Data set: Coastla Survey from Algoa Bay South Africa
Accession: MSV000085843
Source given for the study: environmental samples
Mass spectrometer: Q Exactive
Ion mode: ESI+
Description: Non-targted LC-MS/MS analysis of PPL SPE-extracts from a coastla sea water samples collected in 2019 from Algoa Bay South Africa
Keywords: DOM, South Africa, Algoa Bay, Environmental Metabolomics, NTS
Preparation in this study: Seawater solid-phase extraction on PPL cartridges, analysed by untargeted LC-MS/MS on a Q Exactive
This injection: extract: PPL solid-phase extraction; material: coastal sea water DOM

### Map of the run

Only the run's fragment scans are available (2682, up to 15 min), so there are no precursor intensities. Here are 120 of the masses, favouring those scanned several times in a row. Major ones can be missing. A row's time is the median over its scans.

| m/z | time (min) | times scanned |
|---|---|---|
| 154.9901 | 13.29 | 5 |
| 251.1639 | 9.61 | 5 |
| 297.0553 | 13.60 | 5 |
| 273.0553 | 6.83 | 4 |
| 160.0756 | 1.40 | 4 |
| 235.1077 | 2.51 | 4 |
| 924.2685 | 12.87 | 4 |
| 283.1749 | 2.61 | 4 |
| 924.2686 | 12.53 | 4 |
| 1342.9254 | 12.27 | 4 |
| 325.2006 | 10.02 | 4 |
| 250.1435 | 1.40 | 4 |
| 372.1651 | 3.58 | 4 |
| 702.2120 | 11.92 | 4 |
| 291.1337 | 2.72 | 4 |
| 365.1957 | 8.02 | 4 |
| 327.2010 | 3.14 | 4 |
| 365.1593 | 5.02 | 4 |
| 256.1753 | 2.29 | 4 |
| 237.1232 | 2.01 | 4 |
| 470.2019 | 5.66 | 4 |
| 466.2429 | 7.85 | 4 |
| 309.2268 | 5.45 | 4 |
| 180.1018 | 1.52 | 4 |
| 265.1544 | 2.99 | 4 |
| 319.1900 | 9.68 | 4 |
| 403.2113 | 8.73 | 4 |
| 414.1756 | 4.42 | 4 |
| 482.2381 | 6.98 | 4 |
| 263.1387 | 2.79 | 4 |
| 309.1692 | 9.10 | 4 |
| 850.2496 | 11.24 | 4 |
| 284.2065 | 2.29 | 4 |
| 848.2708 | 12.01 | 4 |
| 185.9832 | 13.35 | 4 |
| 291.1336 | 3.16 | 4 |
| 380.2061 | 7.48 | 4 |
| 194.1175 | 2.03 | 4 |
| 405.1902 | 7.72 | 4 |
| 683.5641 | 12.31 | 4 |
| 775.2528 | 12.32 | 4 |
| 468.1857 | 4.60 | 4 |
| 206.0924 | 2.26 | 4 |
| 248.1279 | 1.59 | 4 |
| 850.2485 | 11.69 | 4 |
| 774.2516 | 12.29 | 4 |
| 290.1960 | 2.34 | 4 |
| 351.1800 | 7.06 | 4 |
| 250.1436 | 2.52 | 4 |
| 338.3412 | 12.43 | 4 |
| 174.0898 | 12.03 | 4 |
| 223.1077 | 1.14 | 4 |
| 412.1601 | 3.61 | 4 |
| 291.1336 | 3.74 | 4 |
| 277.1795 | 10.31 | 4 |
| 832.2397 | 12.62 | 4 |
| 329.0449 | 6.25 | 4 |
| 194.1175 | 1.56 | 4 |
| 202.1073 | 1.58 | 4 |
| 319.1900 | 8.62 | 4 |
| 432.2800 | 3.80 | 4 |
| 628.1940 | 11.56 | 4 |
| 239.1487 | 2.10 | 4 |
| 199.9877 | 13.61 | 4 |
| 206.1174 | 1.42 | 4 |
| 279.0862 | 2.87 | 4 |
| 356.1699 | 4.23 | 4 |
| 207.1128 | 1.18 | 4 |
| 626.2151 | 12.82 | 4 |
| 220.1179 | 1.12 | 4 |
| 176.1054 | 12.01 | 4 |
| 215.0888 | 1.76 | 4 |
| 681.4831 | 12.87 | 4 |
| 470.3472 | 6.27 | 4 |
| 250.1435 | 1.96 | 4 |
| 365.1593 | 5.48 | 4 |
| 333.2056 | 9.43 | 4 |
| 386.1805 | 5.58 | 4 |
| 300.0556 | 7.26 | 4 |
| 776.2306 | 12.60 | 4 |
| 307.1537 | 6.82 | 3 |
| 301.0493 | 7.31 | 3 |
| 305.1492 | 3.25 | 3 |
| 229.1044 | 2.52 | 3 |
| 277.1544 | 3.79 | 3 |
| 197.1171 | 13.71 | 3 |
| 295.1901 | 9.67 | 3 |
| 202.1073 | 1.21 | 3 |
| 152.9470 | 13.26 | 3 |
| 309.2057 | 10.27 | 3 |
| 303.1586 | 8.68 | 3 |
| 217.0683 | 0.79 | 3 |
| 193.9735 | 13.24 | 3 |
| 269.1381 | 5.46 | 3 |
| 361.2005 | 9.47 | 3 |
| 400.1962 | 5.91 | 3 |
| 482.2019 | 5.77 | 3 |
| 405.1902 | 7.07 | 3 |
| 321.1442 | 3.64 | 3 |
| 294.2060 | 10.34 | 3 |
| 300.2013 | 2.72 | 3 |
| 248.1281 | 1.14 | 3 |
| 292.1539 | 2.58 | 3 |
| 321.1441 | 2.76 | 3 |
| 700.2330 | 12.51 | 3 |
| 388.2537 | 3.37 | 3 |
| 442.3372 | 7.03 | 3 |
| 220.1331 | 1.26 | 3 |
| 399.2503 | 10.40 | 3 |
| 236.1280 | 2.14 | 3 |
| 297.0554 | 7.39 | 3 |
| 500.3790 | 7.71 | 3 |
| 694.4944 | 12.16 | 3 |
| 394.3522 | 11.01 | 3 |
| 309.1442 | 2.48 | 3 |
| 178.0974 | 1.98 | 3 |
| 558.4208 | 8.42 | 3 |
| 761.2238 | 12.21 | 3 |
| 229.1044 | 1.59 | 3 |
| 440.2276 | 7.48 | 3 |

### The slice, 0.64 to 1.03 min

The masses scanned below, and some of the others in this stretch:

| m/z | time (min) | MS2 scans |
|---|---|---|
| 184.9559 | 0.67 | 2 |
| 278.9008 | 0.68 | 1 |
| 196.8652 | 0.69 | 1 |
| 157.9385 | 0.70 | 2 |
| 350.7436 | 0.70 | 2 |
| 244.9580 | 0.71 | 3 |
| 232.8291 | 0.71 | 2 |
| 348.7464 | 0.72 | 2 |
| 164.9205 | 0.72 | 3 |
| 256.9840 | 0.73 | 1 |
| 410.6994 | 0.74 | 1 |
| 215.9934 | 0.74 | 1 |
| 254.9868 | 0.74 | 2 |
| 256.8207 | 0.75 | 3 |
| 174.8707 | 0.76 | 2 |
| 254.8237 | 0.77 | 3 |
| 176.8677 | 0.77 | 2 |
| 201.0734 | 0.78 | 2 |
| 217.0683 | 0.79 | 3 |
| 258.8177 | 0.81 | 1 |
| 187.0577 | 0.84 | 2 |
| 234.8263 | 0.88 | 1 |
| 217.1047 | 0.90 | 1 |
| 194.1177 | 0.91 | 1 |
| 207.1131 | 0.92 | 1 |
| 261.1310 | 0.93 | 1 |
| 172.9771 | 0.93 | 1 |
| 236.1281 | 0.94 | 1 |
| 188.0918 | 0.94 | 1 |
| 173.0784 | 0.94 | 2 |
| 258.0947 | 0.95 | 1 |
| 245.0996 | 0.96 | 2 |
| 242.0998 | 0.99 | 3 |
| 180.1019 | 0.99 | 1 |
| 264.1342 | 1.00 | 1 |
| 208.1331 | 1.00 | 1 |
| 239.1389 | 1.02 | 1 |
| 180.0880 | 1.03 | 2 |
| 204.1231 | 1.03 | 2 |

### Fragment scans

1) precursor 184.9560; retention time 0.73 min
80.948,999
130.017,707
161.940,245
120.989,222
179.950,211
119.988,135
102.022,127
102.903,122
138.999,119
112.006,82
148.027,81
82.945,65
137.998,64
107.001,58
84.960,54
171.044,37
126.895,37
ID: Reads as inorganic or metal-containing ion. (p = 0.80)

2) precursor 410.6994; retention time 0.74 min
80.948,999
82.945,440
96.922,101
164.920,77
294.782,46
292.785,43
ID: Reads as inorganic or metal-containing ion. (p = 0.80)

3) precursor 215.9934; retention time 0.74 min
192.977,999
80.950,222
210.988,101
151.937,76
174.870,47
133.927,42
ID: Reads as inorganic or metal-containing ion. (p = 0.80)

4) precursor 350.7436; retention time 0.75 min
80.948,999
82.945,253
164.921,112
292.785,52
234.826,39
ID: Reads as inorganic or metal-containing ion. (p = 0.80)

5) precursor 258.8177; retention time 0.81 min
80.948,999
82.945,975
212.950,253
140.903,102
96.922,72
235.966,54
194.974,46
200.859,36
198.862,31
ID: Reads as inorganic or metal-containing ion. (p = 0.80)

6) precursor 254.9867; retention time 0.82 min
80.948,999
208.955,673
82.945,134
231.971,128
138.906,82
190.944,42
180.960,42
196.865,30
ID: Reads as inorganic or metal-containing ion. (p = 0.80)

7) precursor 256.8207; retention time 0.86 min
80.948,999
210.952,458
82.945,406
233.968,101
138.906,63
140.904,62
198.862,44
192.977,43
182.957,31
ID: Reads as inorganic or metal-containing ion. (p = 0.80)

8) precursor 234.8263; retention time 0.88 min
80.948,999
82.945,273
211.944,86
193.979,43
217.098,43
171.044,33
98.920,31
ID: Reads as inorganic or metal-containing ion. A better scan would help confirm this. (p = 0.78)

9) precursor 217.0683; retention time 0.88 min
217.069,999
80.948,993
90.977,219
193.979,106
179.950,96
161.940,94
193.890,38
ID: Reads as inorganic or metal-containing ion. (p = 0.80)

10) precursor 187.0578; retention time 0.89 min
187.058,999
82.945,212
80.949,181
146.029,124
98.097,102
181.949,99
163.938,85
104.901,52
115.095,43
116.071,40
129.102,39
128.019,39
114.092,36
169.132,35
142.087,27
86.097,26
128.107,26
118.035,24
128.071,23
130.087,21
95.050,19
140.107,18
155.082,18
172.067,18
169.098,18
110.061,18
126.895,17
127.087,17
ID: Small ions: 110.061 C6H8NO+.

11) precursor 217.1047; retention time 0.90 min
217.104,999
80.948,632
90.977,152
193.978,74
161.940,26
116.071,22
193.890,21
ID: Reads as inorganic or metal-containing ion. (p = 0.80)

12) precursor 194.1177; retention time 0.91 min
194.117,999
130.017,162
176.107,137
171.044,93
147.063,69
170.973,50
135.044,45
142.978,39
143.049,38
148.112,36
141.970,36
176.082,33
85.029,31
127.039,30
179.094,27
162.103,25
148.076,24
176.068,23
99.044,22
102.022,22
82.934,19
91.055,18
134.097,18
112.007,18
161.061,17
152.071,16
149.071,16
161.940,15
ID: Fragment formulas: 176.107 C11H14NO+, 135.044 C8H7O2+. Tentative composition C11H16NO2+.

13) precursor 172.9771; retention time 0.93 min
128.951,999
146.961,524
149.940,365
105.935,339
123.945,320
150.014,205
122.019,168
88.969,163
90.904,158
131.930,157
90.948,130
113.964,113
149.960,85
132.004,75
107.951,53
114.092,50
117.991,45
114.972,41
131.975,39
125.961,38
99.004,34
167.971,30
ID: Reads as inorganic or metal-containing ion. (p = 0.80)

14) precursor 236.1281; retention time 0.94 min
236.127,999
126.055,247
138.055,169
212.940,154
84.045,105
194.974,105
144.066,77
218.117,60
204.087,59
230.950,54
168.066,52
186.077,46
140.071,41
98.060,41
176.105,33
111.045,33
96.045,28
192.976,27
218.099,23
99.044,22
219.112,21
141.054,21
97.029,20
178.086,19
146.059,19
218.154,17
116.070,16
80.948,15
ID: Fragment formulas: 138.055 C7H8NO2+, 126.055 C6H8NO2+, 84.045 C4H6NO+. Ion formula C13H18NO3+; adduct and structure open. (p = 0.96)

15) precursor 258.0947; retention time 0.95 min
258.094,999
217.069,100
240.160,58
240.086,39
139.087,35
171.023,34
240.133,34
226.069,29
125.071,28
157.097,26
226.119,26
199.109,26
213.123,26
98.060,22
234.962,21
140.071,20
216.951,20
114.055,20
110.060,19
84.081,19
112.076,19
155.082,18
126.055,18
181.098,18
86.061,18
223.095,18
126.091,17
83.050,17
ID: Ion formula C9H17NNaO6+; adduct and structure open. This ion alone may not settle the call.

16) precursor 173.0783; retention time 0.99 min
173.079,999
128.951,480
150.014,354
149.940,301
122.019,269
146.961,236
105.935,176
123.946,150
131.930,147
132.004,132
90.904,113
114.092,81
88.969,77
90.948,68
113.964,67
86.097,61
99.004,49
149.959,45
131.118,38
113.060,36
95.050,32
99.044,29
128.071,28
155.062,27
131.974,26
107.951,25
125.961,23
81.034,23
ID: Small ions: 128.071 C6H10NO2+, 99.044 C5H7O2+.

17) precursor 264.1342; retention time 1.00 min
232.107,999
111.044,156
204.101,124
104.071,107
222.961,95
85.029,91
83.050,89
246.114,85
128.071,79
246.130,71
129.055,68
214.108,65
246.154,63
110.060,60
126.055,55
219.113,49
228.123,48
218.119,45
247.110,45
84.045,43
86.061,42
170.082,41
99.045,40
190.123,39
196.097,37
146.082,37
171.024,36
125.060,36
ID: Losses from the precursor: CH4O to 232.107. Small ions: 129.055 C6H9O3+, 128.071 C6H10NO2+, 111.044 C6H7O2+, 104.071 C4H10NO2+, 85.029 C4H5O2+.

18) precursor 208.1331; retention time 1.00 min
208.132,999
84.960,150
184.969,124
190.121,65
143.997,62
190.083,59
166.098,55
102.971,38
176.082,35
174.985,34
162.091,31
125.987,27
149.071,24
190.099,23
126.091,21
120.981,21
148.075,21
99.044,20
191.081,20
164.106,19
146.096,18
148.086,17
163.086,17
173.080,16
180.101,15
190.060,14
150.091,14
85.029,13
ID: Tentative composition C12H18NO2+. This spectrum alone may not be enough to confirm it.

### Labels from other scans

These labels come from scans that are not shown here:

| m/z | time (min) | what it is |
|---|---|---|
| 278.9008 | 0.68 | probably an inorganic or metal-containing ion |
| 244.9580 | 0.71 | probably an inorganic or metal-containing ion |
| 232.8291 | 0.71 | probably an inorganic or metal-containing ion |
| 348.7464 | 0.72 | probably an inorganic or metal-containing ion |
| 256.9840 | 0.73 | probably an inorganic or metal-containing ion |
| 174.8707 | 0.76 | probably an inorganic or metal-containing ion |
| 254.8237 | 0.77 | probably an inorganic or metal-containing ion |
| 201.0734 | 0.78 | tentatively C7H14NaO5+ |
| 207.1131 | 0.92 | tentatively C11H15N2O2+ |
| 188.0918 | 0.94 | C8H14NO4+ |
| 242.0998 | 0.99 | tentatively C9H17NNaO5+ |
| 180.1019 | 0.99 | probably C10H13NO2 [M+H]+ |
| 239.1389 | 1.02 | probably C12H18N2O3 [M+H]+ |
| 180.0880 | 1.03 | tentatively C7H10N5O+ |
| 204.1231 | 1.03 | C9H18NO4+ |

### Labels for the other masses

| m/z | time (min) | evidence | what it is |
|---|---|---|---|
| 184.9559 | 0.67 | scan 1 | probably an inorganic or metal-containing ion |
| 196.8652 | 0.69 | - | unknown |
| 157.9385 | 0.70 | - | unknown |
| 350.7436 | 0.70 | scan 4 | probably an inorganic or metal-containing ion |
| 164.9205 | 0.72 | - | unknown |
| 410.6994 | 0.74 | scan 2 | probably an inorganic or metal-containing ion |
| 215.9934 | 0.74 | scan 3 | probably an inorganic or metal-containing ion |
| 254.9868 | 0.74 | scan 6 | probably an inorganic or metal-containing ion |
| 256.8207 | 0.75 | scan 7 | probably an inorganic or metal-containing ion |
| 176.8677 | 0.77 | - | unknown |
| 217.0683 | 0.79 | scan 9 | probably an inorganic or metal-containing ion |
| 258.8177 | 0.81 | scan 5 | probably an inorganic or metal-containing ion |
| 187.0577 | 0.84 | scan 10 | unknown |
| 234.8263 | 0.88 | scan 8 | probably an inorganic or metal-containing ion |
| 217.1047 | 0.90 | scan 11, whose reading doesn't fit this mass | unknown |
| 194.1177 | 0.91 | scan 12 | tentatively C11H16NO2+ |
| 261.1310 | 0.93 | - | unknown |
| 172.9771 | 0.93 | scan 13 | probably an inorganic or metal-containing ion |
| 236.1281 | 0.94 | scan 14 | C13H18NO3+ |
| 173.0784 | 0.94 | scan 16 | unknown |
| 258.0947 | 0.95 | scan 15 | probably C9H17NNaO6+ |
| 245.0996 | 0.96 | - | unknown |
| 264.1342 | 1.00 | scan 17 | unknown |
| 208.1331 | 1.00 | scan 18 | tentatively C12H18NO2+ |